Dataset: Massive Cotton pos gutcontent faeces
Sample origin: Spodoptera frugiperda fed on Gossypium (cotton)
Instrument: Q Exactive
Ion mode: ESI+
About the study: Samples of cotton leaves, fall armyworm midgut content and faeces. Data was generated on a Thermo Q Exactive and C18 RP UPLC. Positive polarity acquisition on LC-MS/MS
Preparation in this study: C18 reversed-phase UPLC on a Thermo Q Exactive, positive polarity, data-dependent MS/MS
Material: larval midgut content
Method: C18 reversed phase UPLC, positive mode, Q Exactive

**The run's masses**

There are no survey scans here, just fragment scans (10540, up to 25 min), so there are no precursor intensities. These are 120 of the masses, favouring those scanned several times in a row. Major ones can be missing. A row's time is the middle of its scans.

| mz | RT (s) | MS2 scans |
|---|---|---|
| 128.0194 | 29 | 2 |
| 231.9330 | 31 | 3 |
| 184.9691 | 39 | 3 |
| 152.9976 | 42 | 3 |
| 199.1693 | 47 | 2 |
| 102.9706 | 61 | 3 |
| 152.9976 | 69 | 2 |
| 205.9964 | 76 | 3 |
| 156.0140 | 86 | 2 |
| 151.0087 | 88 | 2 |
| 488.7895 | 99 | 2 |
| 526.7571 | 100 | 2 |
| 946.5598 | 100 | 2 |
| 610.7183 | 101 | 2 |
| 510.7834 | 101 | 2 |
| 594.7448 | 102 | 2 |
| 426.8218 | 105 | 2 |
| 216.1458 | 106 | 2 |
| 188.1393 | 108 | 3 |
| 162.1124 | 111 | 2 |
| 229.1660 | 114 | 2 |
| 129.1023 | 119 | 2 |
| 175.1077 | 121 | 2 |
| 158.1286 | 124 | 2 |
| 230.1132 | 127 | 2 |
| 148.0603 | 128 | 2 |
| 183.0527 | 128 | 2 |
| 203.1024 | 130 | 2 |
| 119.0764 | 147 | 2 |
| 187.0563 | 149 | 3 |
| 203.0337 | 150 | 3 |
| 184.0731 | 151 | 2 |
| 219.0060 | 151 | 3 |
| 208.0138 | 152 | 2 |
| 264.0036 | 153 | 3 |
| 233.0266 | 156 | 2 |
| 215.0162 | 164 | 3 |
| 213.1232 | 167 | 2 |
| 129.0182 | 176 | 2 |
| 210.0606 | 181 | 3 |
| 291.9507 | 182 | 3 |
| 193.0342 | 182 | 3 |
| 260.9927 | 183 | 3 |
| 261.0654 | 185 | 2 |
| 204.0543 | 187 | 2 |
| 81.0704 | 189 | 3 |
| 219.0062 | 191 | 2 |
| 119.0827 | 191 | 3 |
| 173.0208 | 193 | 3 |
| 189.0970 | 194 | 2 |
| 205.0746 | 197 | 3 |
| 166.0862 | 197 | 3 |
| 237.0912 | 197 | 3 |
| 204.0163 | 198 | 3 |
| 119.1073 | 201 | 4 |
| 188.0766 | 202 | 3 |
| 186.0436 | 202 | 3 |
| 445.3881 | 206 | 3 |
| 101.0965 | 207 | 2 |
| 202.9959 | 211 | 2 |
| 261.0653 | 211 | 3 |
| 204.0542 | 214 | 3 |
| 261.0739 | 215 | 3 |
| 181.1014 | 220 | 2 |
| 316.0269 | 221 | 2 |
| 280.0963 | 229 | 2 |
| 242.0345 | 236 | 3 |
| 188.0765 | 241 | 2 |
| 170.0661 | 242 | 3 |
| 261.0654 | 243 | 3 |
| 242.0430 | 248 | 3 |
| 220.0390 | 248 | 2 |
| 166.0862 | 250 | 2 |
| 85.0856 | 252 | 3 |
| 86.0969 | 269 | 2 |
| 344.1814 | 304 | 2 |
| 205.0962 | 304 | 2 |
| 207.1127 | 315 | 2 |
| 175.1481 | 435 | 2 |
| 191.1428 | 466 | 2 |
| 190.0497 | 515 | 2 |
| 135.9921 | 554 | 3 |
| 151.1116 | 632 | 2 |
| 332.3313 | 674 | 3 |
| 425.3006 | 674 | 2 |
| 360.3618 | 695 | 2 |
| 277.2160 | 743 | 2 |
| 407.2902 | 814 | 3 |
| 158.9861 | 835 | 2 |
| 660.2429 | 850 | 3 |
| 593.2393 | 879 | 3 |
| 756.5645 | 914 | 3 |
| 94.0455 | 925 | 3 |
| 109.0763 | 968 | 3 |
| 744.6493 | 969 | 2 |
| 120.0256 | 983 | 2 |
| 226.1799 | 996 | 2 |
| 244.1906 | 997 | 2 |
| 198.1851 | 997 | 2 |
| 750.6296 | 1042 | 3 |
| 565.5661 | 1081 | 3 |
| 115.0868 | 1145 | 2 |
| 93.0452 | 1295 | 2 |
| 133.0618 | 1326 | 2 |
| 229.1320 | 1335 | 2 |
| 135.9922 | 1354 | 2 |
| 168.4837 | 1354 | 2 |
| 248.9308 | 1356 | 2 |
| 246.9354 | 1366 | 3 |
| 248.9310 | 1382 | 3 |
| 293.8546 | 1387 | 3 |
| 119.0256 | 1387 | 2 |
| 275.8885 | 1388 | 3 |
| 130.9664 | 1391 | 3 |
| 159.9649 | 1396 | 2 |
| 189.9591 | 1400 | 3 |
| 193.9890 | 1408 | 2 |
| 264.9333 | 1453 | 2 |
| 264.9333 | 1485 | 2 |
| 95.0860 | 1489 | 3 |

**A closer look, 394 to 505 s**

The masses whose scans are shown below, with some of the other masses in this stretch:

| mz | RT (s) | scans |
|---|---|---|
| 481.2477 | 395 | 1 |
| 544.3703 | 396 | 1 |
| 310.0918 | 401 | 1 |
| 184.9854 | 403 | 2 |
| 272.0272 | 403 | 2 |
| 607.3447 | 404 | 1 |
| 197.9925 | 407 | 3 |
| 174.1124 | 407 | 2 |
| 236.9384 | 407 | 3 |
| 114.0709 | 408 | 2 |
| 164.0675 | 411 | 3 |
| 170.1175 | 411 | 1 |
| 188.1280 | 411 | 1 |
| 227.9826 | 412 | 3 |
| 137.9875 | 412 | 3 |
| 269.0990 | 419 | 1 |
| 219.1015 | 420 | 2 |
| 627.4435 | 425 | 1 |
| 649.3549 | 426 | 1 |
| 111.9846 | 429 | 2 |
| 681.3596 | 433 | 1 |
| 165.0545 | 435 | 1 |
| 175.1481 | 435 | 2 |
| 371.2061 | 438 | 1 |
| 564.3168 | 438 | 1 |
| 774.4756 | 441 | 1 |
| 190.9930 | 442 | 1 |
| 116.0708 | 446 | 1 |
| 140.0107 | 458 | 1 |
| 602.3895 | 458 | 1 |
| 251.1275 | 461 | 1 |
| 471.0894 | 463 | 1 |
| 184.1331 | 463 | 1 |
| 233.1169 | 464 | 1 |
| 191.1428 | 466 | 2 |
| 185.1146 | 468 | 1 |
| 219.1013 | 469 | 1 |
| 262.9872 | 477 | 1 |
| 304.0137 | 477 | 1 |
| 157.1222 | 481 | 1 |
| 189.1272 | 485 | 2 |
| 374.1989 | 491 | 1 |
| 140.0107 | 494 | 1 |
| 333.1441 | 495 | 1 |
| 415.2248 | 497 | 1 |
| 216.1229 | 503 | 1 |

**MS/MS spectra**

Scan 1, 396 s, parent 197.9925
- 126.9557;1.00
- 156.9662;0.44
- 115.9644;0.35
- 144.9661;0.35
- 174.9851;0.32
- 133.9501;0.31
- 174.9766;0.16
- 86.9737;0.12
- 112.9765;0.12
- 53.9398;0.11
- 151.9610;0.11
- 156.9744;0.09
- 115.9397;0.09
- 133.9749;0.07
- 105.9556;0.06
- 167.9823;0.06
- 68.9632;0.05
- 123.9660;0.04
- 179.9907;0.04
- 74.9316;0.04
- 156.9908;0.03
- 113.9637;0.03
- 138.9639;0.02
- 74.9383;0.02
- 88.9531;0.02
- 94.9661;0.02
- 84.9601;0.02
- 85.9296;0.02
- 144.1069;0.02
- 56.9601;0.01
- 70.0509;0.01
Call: Reads as inorganic or metal-containing ion. Estimated probability 0.80.

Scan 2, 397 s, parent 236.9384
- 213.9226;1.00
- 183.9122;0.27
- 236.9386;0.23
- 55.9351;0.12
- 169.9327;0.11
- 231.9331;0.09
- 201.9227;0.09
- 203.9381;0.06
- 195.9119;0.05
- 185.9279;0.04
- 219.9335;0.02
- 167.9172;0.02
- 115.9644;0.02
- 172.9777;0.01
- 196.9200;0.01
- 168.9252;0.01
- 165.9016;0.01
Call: Reads as inorganic or metal-containing ion. Estimated probability 0.80.

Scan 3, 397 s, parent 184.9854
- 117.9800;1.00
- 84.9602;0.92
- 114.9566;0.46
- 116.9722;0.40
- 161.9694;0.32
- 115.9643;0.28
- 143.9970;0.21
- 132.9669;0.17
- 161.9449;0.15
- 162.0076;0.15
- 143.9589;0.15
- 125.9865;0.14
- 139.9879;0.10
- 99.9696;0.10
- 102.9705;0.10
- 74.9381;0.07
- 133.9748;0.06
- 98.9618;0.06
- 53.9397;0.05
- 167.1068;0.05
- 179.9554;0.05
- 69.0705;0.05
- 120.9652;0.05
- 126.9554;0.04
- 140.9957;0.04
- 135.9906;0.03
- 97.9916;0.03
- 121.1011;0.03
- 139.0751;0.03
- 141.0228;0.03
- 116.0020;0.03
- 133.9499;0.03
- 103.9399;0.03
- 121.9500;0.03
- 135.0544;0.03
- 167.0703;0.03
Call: Reads as inorganic or metal-containing ion. Estimated probability 0.80.

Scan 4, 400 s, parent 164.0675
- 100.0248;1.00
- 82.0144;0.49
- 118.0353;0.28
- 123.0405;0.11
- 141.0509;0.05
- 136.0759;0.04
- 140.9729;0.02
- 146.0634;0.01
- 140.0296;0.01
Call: Reads as magnesium adduct ion (MgC6H10N3O+). Estimated probability 0.56.

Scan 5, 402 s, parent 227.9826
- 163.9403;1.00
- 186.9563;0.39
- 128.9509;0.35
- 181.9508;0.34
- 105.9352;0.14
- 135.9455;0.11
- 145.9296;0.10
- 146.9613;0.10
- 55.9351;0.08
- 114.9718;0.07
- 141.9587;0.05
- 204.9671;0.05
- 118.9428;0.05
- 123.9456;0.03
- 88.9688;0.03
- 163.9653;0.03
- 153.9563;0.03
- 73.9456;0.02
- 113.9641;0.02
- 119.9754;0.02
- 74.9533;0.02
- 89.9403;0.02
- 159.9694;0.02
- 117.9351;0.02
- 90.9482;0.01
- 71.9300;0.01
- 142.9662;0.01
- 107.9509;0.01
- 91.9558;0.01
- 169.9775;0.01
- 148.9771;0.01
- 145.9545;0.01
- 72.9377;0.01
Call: Reads as inorganic or metal-containing ion. Estimated probability 0.80.

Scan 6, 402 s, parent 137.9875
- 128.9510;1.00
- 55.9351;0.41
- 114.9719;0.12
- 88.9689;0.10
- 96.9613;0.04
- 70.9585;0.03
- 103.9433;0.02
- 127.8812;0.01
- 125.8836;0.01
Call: Reads as inorganic or metal-containing ion. Estimated probability 0.80.

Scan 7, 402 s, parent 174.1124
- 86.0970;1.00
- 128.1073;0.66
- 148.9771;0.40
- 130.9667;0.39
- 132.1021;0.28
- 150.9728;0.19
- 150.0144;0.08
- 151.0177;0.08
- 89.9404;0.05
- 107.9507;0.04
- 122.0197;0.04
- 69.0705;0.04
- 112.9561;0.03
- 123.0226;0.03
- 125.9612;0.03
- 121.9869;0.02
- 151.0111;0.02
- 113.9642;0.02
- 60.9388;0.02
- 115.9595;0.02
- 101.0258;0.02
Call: C8H16NO3+; most likely C8H15NO3 as [M+H]+. No structure assigned. Estimated probability 0.99.
Structure candidates for C8H15NO3 [M+H]+, most likely first: N-acetyl-l-leucine, CC(=O)NC(CC(C)C)C(=O)O, p=0.36 | N-Acetyl-allo-isoleucine, CCC(C)C(NC(C)=O)C(=O)O, p=0.12 | N-acetyl-d-norleucine, CCCCC(NC(C)=O)C(=O)O, p=0.06 | not listed, p=0.46
Peaks: m/z 132.1021 C6H14NO2+ (loss of C2H2O) | m/z 128.1073 C7H14NO+ (loss of CH2O2) | m/z 86.0970 C5H12N+ (loss of C3H4O3)

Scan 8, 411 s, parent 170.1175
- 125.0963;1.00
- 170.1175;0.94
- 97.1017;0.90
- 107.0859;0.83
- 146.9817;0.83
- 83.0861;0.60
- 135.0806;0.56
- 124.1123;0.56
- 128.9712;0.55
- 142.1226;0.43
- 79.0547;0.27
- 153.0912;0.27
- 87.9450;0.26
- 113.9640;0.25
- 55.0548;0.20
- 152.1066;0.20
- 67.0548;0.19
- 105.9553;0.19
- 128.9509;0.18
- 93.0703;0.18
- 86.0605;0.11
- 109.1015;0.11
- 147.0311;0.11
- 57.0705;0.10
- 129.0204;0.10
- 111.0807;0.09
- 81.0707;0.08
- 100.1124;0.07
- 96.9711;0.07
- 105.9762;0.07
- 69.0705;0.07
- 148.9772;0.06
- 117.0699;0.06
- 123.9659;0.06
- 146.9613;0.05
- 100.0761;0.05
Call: Composition C9H16NO2+; not identified further. Estimated probability 1.00.
Peaks: m/z 170.1175 C9H16NO2+ (precursor) | m/z 153.0912 C9H13O2+ (loss of NH3) | m/z 152.1066 C9H14NO+ (loss of H2O) | m/z 142.1226 C8H16NO+ (loss of CO) | m/z 135.0806 C9H11O+ (loss of H2O + NH3) | m/z 125.0963 C8H13O+ (loss of CH3NO) | m/z 124.1123 C8H14N+ (loss of CH2O2) | m/z 117.0699 C9H9+ (loss of 2 H2O + NH3) | m/z 111.0807 C7H11O+ (loss of C2H5NO) | m/z 109.1015 C8H13+ (loss of CH3NO2) | m/z 107.0859 C8H11+ (loss of CH5NO2) | m/z 100.1124 C6H14N+ (loss of C3H2O2) | m/z 100.0761 C5H10NO+ (loss of C4H6O) | m/z 97.1017 C7H13+ (loss of C2H3NO2) | m/z 93.0703 C7H9+ (loss of C2H7NO2) | m/z 86.0605 C4H8NO+ (loss of C5H8O) | m/z 83.0861 C6H11+ (loss of C3H5NO2) | m/z 81.0707 C6H9+ (loss of C3H7NO2) | m/z 79.0547 C6H7+ (loss of C3H9NO2) | m/z 69.0705 C5H9+ | m/z 67.0548 C5H7+ | m/z 57.0705 C4H9+ | m/z 55.0548 C4H7+

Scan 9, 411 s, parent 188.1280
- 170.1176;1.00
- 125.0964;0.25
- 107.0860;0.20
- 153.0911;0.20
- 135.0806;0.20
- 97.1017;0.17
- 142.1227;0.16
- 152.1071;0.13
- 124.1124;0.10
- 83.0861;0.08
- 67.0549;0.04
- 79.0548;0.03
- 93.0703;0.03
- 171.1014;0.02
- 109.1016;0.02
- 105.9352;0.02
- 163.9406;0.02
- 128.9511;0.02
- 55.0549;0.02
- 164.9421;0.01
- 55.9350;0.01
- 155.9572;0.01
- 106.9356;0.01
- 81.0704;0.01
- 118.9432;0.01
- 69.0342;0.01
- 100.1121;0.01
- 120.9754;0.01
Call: [M+H]+ of C9H17NO3; best candidate, uncertain: 9-amino-9-oxononanoic acid, NC(=O)CCCCCCCC(=O)O. Estimated probability 0.53.
Structure candidates for C9H17NO3 [M+H]+, most likely first: 9-amino-9-oxononanoic acid, NC(=O)CCCCCCCC(=O)O, p=0.53 | 8-amino-7-oxononanoic acid, CC(N)C(=O)CCCCCC(=O)O, p=0.07 | 8-amino-2-methyl-8-oxooctanoic acid, CC(CCCCCC(N)=O)C(=O)O, p=0.05 | not listed, p=0.35
Peaks: m/z 170.1176 C9H16NO2+ (loss of H2O) | m/z 153.0911 C9H13O2+ (loss of H2O + NH3) | m/z 152.1071 C9H14NO+ (loss of 2 H2O) | m/z 142.1227 C8H16NO+ (loss of CH2O2) | m/z 135.0806 C9H11O+ (loss of 2 H2O + NH3) | m/z 125.0964 C8H13O+ (loss of CH5NO2) | m/z 124.1124 C8H14N+ (loss of CH2O2 + H2O) | m/z 107.0860 C8H11+ | m/z 97.1017 C7H13+ (loss of C2H5NO3) | m/z 83.0861 C6H11+

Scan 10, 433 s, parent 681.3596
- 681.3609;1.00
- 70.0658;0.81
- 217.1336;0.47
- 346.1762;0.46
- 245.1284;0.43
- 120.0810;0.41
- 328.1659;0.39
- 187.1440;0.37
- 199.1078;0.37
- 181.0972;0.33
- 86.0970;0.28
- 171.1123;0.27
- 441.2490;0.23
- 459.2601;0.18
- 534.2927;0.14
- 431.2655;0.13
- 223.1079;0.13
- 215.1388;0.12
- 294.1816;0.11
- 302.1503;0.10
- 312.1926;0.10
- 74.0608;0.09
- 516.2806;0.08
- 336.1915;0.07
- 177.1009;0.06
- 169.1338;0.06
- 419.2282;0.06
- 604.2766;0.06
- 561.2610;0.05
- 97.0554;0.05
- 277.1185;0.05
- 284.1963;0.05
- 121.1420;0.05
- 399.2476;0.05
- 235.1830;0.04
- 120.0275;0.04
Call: C35H49N6O8+; most likely C35H48N6O8 as [M+H]+. No structure assigned. Estimated probability 0.99.
Peaks: m/z 681.3609 C35H49N6O8+ (precursor) | m/z 604.2766 C32H38N5O7+ | m/z 561.2610 C32H37N2O7+ | m/z 534.2927 C26H40N5O7+ | m/z 459.2601 C24H35N4O5+ | m/z 441.2490 C23H37O8+ | m/z 399.2476 C15H35N4O8+ | m/z 328.1659 C18H22N3O3+ | m/z 312.1926 C15H26N3O4+ | m/z 302.1503 C16H20N3O3+ | m/z 294.1816 C15H24N3O3+ | m/z 277.1185 C14H17N2O4+ | m/z 245.1284 C14H17N2O2+ | m/z 223.1079 C11H15N2O3+ | m/z 217.1336 C13H17N2O+ | m/z 215.1388 C10H19N2O3+ | m/z 199.1078 C9H15N2O3+ | m/z 187.1440 C9H19N2O2+ | m/z 181.0972 C9H13N2O2+ | m/z 169.1338 C9H17N2O+ | m/z 120.0810 C8H10N+ | m/z 86.0970 C5H12N+ | m/z 74.0608 C3H8NO+ | m/z 70.0658 C4H8N+

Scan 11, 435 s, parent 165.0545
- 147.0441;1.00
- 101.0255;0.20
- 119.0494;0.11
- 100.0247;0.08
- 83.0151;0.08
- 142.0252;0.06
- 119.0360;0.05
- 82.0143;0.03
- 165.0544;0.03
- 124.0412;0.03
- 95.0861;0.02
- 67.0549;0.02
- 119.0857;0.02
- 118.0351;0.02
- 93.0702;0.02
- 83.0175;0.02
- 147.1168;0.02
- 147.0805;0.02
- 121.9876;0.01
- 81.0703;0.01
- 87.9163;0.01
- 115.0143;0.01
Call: Composition C9H9O3+; not identified further. Estimated probability 1.00. Likely class: Cinnamic acids and derivatives.
Peaks: m/z 165.0544 C9H9O3+ (precursor) | m/z 147.0441 C9H7O2+ (loss of H2O) | m/z 119.0494 C8H7O+ (loss of CH2O2)

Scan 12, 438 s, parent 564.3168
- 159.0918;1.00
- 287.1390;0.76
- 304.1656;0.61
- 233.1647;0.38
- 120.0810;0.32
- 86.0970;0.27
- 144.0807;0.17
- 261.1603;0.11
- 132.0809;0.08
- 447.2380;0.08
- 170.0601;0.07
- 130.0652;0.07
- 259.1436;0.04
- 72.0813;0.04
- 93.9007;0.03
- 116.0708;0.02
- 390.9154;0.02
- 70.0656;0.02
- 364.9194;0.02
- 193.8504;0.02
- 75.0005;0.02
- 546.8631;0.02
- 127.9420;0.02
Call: C31H42N5O5+; most likely C31H41N5O5 as [M+H]+. No structure assigned. Estimated probability 0.99.
Peaks: m/z 304.1656 C16H22N3O3+ | m/z 261.1603 C15H21N2O2+ | m/z 233.1647 C14H21N2O+ | m/z 170.0601 C11H8NO+ | m/z 159.0918 C10H11N2+ | m/z 144.0807 C10H10N+ | m/z 132.0809 C9H10N+ | m/z 130.0652 C9H8N+ | m/z 120.0810 C8H10N+ | m/z 86.0970 C5H12N+

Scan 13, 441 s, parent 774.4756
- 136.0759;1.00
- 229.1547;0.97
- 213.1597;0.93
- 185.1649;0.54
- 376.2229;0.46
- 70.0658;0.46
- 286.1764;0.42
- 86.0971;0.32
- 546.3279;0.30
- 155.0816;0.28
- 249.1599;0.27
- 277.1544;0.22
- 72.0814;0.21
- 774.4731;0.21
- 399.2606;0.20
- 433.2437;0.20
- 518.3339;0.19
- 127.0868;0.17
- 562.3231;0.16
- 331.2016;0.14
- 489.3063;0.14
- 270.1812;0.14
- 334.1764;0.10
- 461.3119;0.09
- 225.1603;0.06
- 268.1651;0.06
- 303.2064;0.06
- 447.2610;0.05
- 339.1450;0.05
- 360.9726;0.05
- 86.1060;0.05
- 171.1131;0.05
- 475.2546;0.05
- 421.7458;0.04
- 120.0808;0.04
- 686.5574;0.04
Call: C39H64N7O9+; most likely C39H63N7O9 as [M+H]+. No structure assigned. Estimated probability 0.99.
Peaks: m/z 774.4731 C39H64N7O9+ (precursor) | m/z 562.3231 C23H44N7O9+ | m/z 461.3119 C24H45O8+ | m/z 433.2437 C21H37O9+ | m/z 339.1450 C17H23O7+ | m/z 334.1764 C17H24N3O4+ | m/z 286.1764 C13H24N3O4+ | m/z 277.1544 C13H19N5O2+• | m/z 270.1812 C13H24N3O3+ | m/z 249.1599 C14H21N2O2+ | m/z 229.1547 C11H21N2O3+ | m/z 225.1603 C12H21N2O2+ | m/z 213.1597 C11H21N2O2+ | m/z 185.1649 C10H21N2O+ | m/z 171.1131 C8H15N2O2+ | m/z 155.0816 C7H11N2O2+ | m/z 136.0759 C8H10NO+ | m/z 127.0868 C6H11N2O+ | m/z 120.0808 C8H10N+ | m/z 86.0971 C5H12N+ | m/z 72.0814 C4H10N+ | m/z 70.0658 C4H8N+

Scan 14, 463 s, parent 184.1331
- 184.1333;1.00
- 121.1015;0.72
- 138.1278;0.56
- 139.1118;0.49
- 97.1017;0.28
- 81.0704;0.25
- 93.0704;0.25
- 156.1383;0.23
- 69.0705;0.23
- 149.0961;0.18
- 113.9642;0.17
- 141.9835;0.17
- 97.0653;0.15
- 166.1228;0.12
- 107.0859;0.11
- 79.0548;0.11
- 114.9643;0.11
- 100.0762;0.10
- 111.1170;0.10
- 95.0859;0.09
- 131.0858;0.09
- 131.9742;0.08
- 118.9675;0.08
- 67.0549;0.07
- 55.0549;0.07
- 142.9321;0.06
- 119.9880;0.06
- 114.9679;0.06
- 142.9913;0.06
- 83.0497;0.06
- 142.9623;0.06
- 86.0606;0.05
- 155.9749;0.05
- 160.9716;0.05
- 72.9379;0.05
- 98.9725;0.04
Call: Composition C10H18NO2+; not identified further. Estimated probability 1.00.
Peaks: m/z 184.1333 C10H18NO2+ (precursor) | m/z 166.1228 C10H16NO+ (loss of H2O) | m/z 156.1383 C9H18NO+ (loss of CO) | m/z 149.0961 C10H13O+ (loss of H2O + NH3) | m/z 139.1118 C9H15O+ (loss of CH3NO) | m/z 138.1278 C9H16N+ (loss of CH2O2) | m/z 131.0858 C10H11+ (loss of 2 H2O + NH3) | m/z 121.1015 C9H13+ (loss of CH5NO2) | m/z 111.1170 C8H15+ (loss of C2H3NO2) | m/z 107.0859 C8H11+ (loss of C2H7NO2) | m/z 100.0762 C5H10NO+ (loss of C5H8O) | m/z 97.1017 C7H13+ (loss of C3H5NO2) | m/z 97.0653 C6H9O+ (loss of C4H9NO) | m/z 95.0859 C7H11+ (loss of C3H7NO2) | m/z 93.0704 C7H9+ (loss of C3H9NO2) | m/z 86.0606 C4H8NO+ (loss of C6H10O) | m/z 83.0497 C5H7O+ | m/z 81.0704 C6H9+ | m/z 79.0548 C6H7+ | m/z 69.0705 C5H9+ | m/z 67.0549 C5H7+ | m/z 55.0549 C4H7+

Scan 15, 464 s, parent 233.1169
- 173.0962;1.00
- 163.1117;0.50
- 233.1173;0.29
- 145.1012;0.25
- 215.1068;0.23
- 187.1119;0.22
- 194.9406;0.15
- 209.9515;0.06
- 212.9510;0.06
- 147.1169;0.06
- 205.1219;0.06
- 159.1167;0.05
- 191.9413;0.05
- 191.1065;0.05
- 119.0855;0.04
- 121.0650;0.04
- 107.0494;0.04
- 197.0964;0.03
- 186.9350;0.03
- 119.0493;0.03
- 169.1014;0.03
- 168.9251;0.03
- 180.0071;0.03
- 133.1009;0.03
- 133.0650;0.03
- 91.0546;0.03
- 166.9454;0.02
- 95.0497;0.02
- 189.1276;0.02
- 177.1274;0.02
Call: Composition C14H17O3+; not identified further. Estimated probability 1.00.
Peaks: m/z 233.1173 C14H17O3+ (precursor) | m/z 215.1068 C14H15O2+ (loss of H2O) | m/z 191.1065 C12H15O2+ (loss of C2H2O) | m/z 187.1119 C13H15O+ (loss of CH2O2) | m/z 173.0962 C12H13O+ (loss of C2H4O2) | m/z 163.1117 C11H15O+ (loss of C3H2O2) | m/z 159.1167 C12H15+ (loss of C2H2O3) | m/z 147.1169 C11H15+ (loss of C3H2O3) | m/z 145.1012 C11H13+ (loss of C3H4O3) | m/z 121.0650 C8H9O+ | m/z 119.0855 C9H11+

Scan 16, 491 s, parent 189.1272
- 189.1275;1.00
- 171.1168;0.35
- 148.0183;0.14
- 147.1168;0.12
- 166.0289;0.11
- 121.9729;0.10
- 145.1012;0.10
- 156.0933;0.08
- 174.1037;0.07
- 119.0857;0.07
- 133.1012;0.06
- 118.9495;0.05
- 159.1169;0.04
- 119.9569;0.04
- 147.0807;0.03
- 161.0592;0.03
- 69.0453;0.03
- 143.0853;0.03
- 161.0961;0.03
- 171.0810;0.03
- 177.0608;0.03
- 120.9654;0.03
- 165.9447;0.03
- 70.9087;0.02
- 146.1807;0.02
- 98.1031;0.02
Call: Composition C13H17O+; not identified further. Estimated probability 0.99.
Peaks: m/z 189.1275 C13H17O+ (precursor) | m/z 174.1037 C12H14O+• | m/z 171.1168 C13H15+ (loss of H2O) | m/z 161.0961 C11H13O+ (loss of C2H4) | m/z 159.1169 C12H15+ (loss of CH2O) | m/z 156.0933 C12H12+• | m/z 147.1168 C11H15+ (loss of C2H2O) | m/z 147.0807 C10H11O+ (loss of C3H6) | m/z 145.1012 C11H13+ (loss of C2H4O) | m/z 143.0853 C11H11+ (loss of C2H6O) | m/z 133.1012 C10H13+ (loss of C3H4O) | m/z 119.0857 C9H11+ (loss of C4H6O)

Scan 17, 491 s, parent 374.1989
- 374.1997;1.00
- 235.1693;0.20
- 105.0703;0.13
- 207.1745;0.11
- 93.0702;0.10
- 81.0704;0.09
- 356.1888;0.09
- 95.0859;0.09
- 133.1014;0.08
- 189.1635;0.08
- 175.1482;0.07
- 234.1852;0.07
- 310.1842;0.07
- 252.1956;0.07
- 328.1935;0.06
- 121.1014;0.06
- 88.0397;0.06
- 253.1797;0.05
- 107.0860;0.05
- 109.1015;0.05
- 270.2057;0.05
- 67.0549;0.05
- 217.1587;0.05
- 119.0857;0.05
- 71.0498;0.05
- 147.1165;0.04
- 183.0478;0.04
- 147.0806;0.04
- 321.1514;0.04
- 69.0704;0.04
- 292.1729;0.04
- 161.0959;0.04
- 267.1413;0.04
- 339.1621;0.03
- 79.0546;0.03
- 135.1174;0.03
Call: Composition C18H32NO5S+; not identified further. Estimated probability 0.97.
Peaks: m/z 374.1997 C18H32NO5S+ (precursor) | m/z 310.1842 C17H28NO2S+ (loss of CH2O2 + H2O) | m/z 292.1729 C17H26NOS+ | m/z 267.1413 C15H23O2S+ | m/z 253.1797 C15H25O3+ | m/z 235.1693 C15H23O2+ | m/z 234.1852 C15H24NO+ | m/z 217.1587 C15H21O+ | m/z 207.1745 C14H23O+ | m/z 189.1635 C14H21+ | m/z 183.0478 C9H11O2S+ | m/z 175.1482 C13H19+ | m/z 161.0959 C11H13O+ | m/z 147.1165 C11H15+ | m/z 147.0806 C10H11O+ | m/z 135.1174 C10H15+ | m/z 133.1014 C10H13+ | m/z 121.1014 C9H13+ | m/z 119.0857 C9H11+ | m/z 109.1015 C8H13+ | m/z 107.0860 C8H11+ | m/z 105.0703 C8H9+ | m/z 95.0859 C7H11+ | m/z 93.0702 C7H9+ | m/z 88.0397 C3H6NO2+ | m/z 81.0704 C6H9+ | m/z 79.0546 C6H7+ | m/z 71.0498 C4H7O+ | m/z 69.0704 C5H9+ | m/z 67.0549 C5H7+

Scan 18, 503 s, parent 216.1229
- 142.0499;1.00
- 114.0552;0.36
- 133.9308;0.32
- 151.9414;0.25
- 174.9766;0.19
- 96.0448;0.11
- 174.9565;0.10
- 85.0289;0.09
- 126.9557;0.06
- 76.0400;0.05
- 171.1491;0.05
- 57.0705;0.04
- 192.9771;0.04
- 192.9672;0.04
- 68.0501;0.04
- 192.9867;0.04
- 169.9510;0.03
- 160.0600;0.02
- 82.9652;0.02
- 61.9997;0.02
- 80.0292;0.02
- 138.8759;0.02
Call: C10H18NO4+; most likely C10H17NO4 as [M+H]+. No structure assigned. Estimated probability 0.94.
Peaks: m/z 142.0499 C6H8NO3+ (loss of C4H10O) | m/z 114.0552 C5H8NO2+ | m/z 96.0448 C5H6NO+ | m/z 85.0289 C4H5O2+ | m/z 76.0400 C2H6NO2+ | m/z 57.0705 C4H9+

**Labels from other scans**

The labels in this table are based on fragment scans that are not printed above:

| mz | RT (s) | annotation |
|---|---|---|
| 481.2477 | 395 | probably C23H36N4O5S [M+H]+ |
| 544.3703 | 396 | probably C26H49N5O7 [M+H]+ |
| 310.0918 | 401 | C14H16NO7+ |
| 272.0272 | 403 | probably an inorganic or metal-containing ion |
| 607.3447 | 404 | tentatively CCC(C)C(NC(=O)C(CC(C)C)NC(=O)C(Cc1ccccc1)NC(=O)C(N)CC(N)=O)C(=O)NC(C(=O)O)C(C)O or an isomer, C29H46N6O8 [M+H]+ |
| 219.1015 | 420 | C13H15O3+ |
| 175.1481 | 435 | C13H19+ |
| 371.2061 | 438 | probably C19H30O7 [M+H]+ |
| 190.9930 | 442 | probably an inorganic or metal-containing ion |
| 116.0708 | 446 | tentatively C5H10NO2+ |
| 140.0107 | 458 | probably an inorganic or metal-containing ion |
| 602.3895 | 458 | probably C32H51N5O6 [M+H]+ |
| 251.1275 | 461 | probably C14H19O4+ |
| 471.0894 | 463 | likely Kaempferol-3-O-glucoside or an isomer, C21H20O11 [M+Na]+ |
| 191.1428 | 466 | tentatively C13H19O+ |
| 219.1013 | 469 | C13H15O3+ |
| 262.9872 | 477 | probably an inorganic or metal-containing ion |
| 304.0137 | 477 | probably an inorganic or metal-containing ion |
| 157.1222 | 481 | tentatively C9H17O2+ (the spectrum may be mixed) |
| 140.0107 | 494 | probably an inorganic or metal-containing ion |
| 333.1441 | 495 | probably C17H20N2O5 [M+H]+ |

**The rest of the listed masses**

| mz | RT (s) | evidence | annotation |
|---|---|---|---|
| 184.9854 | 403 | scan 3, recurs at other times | probably an inorganic or metal-containing ion (perhaps background, or a peak's tail) |
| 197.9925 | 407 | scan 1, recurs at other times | probably an inorganic or metal-containing ion (perhaps background, or a peak's tail) |
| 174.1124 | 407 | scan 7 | probably C8H15NO3 [M+H]+ |
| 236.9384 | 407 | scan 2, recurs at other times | probably an inorganic or metal-containing ion (perhaps background, or a peak's tail) |
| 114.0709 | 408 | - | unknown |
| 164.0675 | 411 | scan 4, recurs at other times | probably a magnesium adduct ion (perhaps background, or a peak's tail) |
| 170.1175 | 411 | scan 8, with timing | probably [M+H-H2O]+ of the molecule that gives 188.1280 (tentatively 9-amino-9-oxononanoic acid) |
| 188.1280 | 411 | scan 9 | tentatively 9-amino-9-oxononanoic acid, C9H17NO3 [M+H]+ |
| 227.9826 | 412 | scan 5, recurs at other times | probably an inorganic or metal-containing ion (perhaps background, or a peak's tail) |
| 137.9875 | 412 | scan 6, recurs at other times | probably an inorganic or metal-containing ion (perhaps background, or a peak's tail) |
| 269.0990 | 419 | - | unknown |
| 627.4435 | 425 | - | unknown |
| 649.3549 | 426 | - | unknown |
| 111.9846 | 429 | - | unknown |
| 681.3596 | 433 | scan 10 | probably C35H48N6O8 [M+H]+ |
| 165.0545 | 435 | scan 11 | C9H9O3+ |
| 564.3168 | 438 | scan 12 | probably C31H41N5O5 [M+H]+ |
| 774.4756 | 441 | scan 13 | probably C39H63N7O9 [M+H]+ |
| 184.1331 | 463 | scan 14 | C10H18NO2+ |
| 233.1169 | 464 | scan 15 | C14H17O3+ |
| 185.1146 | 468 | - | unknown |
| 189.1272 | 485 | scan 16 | C13H17O+ |
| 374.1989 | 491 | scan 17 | C18H32NO5S+ |
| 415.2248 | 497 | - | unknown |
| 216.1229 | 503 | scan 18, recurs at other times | probably C10H17NO4 [M+H]+ (perhaps background, or a peak's tail) |

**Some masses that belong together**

- At 411 s, 2 masses probably come from one molecule, tentatively 9-amino-9-oxononanoic acid (C9H17NO3): 188.1280 [M+H]+ and 170.1175 [M+H-H2O]+.